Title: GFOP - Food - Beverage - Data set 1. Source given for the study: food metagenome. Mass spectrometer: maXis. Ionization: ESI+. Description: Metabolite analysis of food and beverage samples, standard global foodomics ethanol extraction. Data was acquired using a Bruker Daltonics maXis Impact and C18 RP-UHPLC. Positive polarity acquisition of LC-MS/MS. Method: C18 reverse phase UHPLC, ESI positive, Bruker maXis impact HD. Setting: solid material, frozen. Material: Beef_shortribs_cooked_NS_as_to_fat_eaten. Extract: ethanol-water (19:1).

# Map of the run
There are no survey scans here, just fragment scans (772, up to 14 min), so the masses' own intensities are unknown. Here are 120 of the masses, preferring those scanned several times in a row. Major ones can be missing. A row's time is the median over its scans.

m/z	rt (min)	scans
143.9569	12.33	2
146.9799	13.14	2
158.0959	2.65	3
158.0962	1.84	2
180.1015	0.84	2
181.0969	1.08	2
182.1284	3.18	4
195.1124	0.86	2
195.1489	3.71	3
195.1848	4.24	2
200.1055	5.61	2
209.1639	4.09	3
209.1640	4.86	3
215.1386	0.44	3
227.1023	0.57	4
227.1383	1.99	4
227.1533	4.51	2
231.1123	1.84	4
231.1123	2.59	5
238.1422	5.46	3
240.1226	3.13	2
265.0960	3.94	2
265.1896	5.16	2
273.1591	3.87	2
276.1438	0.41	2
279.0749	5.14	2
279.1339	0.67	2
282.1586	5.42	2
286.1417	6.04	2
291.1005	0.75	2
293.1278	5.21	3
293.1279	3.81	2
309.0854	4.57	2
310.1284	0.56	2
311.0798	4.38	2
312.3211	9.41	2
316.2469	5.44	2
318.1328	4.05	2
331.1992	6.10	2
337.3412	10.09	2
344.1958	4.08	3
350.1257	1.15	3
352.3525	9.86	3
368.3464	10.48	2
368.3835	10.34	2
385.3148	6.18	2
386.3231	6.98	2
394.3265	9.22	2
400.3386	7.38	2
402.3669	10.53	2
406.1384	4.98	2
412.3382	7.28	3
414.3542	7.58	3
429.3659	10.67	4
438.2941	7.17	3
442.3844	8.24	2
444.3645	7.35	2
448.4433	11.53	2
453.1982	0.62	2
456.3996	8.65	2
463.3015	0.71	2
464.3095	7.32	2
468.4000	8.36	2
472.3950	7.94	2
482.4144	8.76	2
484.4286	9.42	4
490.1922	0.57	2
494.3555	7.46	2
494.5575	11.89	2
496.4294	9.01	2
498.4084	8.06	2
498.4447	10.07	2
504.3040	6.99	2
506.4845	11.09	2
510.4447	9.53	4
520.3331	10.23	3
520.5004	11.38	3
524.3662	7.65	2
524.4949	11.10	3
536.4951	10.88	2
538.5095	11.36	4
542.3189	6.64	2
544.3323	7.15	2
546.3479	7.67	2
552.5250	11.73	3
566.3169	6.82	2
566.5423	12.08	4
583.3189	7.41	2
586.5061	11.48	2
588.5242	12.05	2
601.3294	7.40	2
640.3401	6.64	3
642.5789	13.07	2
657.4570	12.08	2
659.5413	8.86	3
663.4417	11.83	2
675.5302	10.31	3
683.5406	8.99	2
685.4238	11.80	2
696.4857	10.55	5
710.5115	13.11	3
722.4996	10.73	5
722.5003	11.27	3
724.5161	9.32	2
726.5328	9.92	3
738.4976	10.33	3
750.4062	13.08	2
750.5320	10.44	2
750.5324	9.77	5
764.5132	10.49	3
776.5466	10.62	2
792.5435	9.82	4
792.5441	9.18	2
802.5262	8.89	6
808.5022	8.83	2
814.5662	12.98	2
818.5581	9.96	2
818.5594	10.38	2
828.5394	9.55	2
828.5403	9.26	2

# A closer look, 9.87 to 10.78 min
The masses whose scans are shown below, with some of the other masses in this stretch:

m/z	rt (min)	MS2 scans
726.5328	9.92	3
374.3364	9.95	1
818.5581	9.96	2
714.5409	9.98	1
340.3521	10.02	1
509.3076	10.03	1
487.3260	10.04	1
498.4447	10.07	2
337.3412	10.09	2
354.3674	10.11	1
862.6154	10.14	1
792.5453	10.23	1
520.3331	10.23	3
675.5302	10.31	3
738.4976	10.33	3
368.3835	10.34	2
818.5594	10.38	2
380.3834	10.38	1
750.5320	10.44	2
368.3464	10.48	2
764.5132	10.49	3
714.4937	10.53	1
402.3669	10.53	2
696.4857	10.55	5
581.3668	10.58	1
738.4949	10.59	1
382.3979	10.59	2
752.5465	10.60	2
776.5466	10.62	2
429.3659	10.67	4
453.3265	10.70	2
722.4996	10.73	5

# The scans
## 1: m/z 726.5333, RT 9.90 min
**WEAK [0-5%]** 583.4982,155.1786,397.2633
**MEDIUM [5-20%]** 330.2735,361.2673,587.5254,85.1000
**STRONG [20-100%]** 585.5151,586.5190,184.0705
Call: Ion formula C41H77NO7P+; adduct and structure open. Confidence 0.98.
Fragment ions: m/z 85.1000 C6H13+ | m/z 184.0705 C5H15NO4P+

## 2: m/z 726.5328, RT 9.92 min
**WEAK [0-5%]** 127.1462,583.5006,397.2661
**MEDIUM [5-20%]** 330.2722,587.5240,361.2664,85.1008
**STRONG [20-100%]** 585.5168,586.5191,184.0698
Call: Ion formula C41H77NO7P+; adduct and structure open. Confidence 0.98.
Fragment ions: m/z 85.1008 C6H13+ | m/z 127.1462 C9H19+

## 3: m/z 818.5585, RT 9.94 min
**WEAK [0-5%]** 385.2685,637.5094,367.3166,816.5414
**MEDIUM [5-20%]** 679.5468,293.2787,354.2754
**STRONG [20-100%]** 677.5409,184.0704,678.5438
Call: Ion formula C47H81NO8P+; adduct and structure open. Confidence 0.98.
Fragment ions: m/z 184.0704 C5H15NO4P+

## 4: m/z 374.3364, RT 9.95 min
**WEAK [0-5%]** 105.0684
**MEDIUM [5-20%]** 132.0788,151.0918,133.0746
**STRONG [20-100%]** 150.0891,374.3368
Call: Tentative composition C25H44NO+. Confidence 0.53.
Fragment ions: m/z 105.0684 C8H9+ | m/z 132.0788 C9H10N+ | m/z 150.0891 C9H12NO+ | m/z 374.3368 precursor

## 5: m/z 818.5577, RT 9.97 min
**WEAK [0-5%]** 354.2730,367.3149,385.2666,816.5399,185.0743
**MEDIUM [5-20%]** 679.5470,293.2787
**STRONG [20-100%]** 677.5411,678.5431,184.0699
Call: Ion formula C47H81NO8P+; adduct and structure open. Confidence 0.98. Likely class: Glycerophospholipids.
Fragment ions: m/z 354.2730 C17H41NO4P+

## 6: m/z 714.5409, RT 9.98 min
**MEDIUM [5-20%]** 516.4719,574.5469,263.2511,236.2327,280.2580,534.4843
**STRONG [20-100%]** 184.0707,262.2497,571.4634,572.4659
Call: [M+H]+ of PC O-32:3, C40H76NO7P (rule-based lipid annotation). Sum composition; the individual chains are not resolved.
Fragment ions: m/z 184.0707 C5H15NO4P+ | m/z 262.2497 C18H32N+ | m/z 534.4843 C34H64NO3+

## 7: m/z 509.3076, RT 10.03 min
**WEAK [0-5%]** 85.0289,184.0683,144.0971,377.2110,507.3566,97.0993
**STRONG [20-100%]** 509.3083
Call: Tentative composition C30H47NaO3P+. Another ion of the same compound would help confirm this.

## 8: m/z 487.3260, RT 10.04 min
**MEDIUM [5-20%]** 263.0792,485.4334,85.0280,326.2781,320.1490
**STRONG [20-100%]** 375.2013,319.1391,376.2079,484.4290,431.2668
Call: Tentative composition C30H48O3P+. A better scan would help confirm this. Much of the strong signal is not assigned to this ion.

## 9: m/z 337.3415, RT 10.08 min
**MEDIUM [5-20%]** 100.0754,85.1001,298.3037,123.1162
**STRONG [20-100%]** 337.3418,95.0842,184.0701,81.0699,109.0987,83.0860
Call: By mass alone: 85.1001 C6H13+, 83.0860 C6H11+. No confident formula. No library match.

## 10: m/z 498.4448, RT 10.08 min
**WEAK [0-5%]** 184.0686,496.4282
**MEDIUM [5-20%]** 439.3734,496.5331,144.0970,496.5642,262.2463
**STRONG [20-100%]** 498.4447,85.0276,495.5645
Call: Tentative composition C30H60NO4+.

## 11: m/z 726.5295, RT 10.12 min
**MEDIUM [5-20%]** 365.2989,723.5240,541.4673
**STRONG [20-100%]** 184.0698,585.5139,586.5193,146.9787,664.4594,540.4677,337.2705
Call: Precursor loses C2H8NO4P to 585.5139. No confident formula. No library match.

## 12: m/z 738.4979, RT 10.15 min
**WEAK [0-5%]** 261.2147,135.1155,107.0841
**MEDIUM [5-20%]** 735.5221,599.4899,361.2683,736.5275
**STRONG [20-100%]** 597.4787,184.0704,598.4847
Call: Ion formula C41H73NO8P+; adduct and structure open. Confidence 1.00. Likely class: Glycerophospholipids.
Fragment ions: m/z 107.0841 C8H11+ | m/z 135.1155 C10H15+ | m/z 184.0704 C5H15NO4P+ | m/z 361.2683 C23H37O3+

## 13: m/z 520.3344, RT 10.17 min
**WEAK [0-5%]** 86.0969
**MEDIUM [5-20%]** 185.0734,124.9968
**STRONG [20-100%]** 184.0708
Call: Likely formula C26H50NO7P ([M+H]+, ion C26H51NO7P+). Confidence 0.96.
Fragment ions: m/z 184.0708 C5H15NO4P+

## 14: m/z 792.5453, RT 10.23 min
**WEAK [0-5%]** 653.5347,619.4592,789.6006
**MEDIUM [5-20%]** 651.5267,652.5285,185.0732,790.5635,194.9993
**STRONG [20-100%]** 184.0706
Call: Ion formula C45H79NO8P+; adduct and structure open. Confidence 0.96.
Fragment ions: m/z 184.0706 C5H15NO4P+

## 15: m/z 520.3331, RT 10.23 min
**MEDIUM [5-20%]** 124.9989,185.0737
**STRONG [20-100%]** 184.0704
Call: Probably LPC 18:2, C26H50NO7P, as [M+H]+. Confidence 0.84.
Fragment ions: m/z 124.9989 C2H6O4P+ | m/z 184.0704 C5H15NO4P+

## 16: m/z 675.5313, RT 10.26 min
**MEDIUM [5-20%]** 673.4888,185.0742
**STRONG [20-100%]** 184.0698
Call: Ion formula C37H76N2O6P+; adduct and structure open.

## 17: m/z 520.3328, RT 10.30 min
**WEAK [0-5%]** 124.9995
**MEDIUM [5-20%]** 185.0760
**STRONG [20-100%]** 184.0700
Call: Ion formula C26H51NO7P+; adduct and structure open. Confidence 1.00.

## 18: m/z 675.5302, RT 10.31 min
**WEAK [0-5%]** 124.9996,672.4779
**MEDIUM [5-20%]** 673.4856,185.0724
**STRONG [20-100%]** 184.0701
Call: Ion formula C37H76N2O6P+; adduct and structure open.

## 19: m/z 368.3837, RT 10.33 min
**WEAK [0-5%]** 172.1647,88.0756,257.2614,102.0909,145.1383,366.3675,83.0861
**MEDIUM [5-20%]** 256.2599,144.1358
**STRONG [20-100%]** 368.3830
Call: [M+H]+ of C24H49NO; a weak lead is N-octylhexadecanamide, CCCCCCCCCCCCCCCC(=O)NCCCCCCCC or something close to it. Confidence 0.51. Likely class: Fatty Acyls.
Chance of each structure for C24H49NO [M+H]+: N-octylhexadecanamide, CCCCCCCCCCCCCCCC(=O)NCCCCCCCC, p=0.39 | N-hexadecyloctanamide, CCCCCCCCCCCCCCCCNC(=O)CCCCCCC, p=0.16 | N,N-dioctyloctanamide, CCCCCCCCN(CCCCCCCC)C(=O)CCCCCCC, p=0.06 | 2-ethyl-N,N-bis(2-ethylhexyl)hexanamide, CCCCC(CC)CN(CC(CC)CCCC)C(=O)C(CC)CCCC, p=0.03 | other, p=0.36
Fragment ions: m/z 83.0861 C6H11+ | m/z 88.0756 C4H10NO+ | m/z 102.0909 C5H12NO+ | m/z 144.1358 C8H18NO+ | m/z 256.2599 C16H34NO+ | m/z 368.3830 precursor

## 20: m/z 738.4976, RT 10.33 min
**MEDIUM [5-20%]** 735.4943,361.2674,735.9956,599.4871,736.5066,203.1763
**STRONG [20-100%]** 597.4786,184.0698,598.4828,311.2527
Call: Ion formula C41H73NO8P+; adduct and structure open. Confidence 1.00. Likely class: Glycerophospholipids.
Fragment ions: m/z 203.1763 C15H23+

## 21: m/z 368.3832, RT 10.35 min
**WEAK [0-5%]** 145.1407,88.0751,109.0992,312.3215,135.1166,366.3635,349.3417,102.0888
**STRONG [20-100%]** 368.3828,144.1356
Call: Ion formula C24H50NO+; adduct and structure open. A better scan would help confirm this.

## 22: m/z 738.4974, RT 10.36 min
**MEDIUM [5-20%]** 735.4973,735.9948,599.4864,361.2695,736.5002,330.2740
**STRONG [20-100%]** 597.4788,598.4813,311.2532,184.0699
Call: Ion formula C41H73NO8P+; adduct and structure open. Confidence 1.00.
Fragment ions: m/z 311.2532 C19H35O3+ | m/z 361.2695 C23H37O3+

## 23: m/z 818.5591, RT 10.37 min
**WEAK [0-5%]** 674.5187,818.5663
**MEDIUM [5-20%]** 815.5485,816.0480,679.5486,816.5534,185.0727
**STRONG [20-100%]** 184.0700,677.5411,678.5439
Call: Ion formula C47H81NO8P+; adduct and structure open. Confidence 0.98.

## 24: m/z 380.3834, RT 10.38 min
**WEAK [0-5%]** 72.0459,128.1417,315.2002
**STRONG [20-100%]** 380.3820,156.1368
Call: Ion formula C25H50NO+; adduct and structure open. Confidence 0.96.
Fragment ions: m/z 128.1417 C8H18N+ | m/z 156.1368 C9H18NO+

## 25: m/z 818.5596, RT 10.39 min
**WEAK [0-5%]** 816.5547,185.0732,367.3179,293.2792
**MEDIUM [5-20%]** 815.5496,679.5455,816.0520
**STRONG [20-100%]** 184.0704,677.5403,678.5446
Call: Ion formula C47H81NO8P+; adduct and structure open. Confidence 0.98.
Fragment ions: m/z 184.0704 C5H15NO4P+

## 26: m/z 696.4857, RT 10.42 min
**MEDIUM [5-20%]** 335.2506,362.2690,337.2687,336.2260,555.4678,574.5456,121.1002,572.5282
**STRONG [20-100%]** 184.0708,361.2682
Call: Ion formula C39H71NO7P+; adduct and structure open. Confidence 0.92.
Fragment ions: m/z 121.1002 C9H13+ | m/z 184.0708 C5H15NO4P+ | m/z 336.2260 C16H35NO4P+ | m/z 337.2687 C21H37O3+ | m/z 361.2682 C23H37O3+

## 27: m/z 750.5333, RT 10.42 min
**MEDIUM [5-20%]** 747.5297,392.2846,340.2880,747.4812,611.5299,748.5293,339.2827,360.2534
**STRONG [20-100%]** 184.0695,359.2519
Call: Tentative composition C43H77NO7P+. A better scan would help confirm this.

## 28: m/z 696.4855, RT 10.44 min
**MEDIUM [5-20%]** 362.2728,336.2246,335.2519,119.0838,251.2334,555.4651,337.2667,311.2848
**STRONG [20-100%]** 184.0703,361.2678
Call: Ion formula C39H71NO7P+; adduct and structure open. Confidence 0.92.
Fragment ions: m/z 119.0838 C9H11+ | m/z 184.0703 C5H15NO4P+ | m/z 251.2334 C17H31O+ | m/z 336.2246 C16H35NO4P+

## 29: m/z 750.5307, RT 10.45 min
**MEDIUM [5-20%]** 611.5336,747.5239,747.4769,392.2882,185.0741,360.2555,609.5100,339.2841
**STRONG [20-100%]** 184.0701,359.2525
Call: Tentative composition C43H77NO7P+. A better scan would help confirm this. Confidence 0.50.
Fragment ions: m/z 339.2841 C21H39O3+ | m/z 359.2525 C23H35O3+

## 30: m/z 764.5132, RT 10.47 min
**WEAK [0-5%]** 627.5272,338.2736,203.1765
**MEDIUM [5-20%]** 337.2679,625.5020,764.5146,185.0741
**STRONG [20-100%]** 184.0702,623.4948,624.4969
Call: Ion formula C43H75NO8P+; adduct and structure open. Confidence 1.00. Likely class: Glycerophospholipids.
Fragment ions: m/z 203.1765 C15H23+ | m/z 764.5146 precursor

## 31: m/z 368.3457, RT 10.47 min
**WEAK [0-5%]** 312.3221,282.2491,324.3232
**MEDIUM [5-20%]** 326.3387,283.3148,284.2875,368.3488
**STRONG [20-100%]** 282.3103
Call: Tentative composition C23H46NO2+. A better scan would help confirm this. Much of the strong signal is not assigned to this ion.

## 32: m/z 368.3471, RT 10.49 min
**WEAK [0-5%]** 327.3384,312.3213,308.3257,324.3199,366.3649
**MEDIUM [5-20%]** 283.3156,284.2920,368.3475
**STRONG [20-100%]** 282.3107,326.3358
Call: Ion formula C23H46NO2+; adduct and structure open. Confidence 0.99.
Fragment ions: m/z 282.3107 C19H40N+ (C4H6O2 lost) | m/z 284.2920 C18H38NO+ (C5H8O lost) | m/z 368.3475 precursor

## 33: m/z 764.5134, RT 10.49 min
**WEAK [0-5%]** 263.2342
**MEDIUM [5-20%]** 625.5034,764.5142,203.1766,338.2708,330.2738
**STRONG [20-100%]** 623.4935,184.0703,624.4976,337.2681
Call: Ion formula C43H75NO8P+; adduct and structure open. Confidence 1.00. Likely class: Glycerophospholipids.
Fragment ions: m/z 184.0703 C5H15NO4P+ | m/z 203.1766 C15H23+ | m/z 263.2342 C18H31O+ | m/z 337.2681 C21H37O3+ | m/z 764.5142 precursor

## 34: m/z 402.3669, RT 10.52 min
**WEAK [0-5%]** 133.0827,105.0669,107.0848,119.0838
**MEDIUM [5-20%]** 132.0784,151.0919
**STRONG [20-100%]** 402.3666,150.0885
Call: Tentative composition C27H48NO+. A better scan would help confirm this.

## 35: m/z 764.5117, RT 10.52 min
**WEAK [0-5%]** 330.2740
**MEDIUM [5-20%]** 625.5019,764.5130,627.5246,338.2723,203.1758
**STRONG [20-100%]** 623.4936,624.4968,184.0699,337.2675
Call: Ion formula C43H75NO8P+; adduct and structure open. A better scan would help confirm this. Confidence 0.94.

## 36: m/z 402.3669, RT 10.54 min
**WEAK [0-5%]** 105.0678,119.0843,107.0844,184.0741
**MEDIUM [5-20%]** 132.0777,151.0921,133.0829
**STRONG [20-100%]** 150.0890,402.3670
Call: Likely formula C27H47NO ([M+H]+, ion C27H48NO+). Confidence 0.78.
Chance of each structure for C27H47NO [M+H]+: N-octadecyl-3-phenylpropanamide, CCCCCCCCCCCCCCCCCCNC(=O)CCc1ccccc1, p=0.18 | CCCCCCCCCCCCCCCCCCNC(=O)c1ccc(CC)cc1 (in silico), p=0.11 | other, p=0.71
Fragment ions: m/z 105.0678 C8H9+ | m/z 150.0890 C9H12NO+ | m/z 402.3670 precursor

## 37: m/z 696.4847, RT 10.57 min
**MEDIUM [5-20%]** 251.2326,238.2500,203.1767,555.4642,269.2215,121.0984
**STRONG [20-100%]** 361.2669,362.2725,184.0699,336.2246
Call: Ion formula C39H71NO7P+; adduct and structure open. Confidence 0.96. Likely class: Glycerophospholipids.
Fragment ions: m/z 203.1767 C15H23+ | m/z 238.2500 C16H32N+ | m/z 336.2246 C16H35NO4P+

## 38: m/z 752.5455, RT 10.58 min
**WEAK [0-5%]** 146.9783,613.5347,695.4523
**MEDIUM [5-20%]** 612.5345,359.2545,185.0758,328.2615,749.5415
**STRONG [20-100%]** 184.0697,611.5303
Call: Tentative composition C43H77NO7P+. The selected precursor is its M+2 isotope peak.

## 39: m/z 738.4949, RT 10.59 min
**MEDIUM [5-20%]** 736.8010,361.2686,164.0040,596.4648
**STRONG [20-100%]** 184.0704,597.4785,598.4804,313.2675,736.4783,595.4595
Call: Tentative composition C41H73NO8P+. A better scan would help confirm this. Confidence 0.80.
Fragment ions: m/z 184.0704 C5H15NO4P+ | m/z 361.2686 C23H37O3+

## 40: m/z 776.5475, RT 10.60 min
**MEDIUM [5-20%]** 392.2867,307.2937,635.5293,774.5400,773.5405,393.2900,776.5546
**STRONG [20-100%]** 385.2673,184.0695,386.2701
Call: Ion formula C45H79NO7P+; adduct and structure open.

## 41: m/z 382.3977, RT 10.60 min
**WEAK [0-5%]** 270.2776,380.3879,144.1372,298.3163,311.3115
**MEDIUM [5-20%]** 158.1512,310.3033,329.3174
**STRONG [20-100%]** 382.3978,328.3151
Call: Tentative composition C25H52NO+. A better scan would help confirm this.

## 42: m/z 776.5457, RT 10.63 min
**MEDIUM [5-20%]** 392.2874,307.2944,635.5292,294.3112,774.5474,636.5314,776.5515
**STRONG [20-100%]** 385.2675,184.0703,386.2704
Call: Ion formula C45H79NO7P+; adduct and structure open. Confidence 1.00.
Fragment ions: m/z 184.0703 C5H15NO4P+ | m/z 294.3112 C20H40N+ | m/z 307.2944 C21H39O+ | m/z 392.2874 C20H43NO4P+

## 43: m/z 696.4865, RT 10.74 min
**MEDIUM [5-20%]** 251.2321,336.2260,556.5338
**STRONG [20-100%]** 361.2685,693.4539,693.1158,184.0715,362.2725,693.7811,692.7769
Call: Tentative composition C39H71NO7P+. Much of the strong signal is not assigned to this ion.

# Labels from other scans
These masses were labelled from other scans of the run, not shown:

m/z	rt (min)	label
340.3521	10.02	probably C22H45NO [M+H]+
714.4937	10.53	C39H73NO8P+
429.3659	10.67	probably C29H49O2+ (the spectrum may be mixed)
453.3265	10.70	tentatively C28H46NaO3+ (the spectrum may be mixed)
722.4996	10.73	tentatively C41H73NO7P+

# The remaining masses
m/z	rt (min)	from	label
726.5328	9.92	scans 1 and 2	C41H77NO7P+
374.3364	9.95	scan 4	tentatively C25H44NO+
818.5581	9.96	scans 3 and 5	C47H81NO8P+
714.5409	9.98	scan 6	PC O-32:3, C40H76NO7P [M+H]+
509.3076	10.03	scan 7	tentatively C30H47NaO3P+
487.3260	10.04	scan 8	tentatively C30H48O3P+ (the spectrum may be mixed)
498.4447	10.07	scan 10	tentatively C30H60NO4+
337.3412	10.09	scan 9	unknown
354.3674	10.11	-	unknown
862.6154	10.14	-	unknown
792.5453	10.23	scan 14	C45H79NO8P+
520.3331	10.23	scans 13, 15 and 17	likely LPC 18:2, C26H50NO7P [M+H]+
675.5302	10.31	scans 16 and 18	probably C37H76N2O6P+
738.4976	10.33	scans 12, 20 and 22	C41H73NO8P+
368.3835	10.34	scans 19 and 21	tentatively N-octylhexadecanamide or an isomer, C24H49NO [M+H]+, usually a lab contaminant
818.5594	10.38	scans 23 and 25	C47H81NO8P+
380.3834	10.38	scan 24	C25H50NO+
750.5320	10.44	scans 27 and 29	tentatively C43H77NO7P+
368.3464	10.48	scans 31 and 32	tentatively C23H46NO2+ (the spectrum may be mixed)
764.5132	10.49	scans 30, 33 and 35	C43H75NO8P+
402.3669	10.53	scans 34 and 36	probably C27H47NO [M+H]+
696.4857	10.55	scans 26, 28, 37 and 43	C39H71NO7P+
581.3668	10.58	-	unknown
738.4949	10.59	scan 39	tentatively C41H73NO8P+
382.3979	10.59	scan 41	tentatively C25H52NO+
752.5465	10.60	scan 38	perhaps an isotope peak of C43H77NO7P+
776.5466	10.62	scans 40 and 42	probably C45H79NO7P+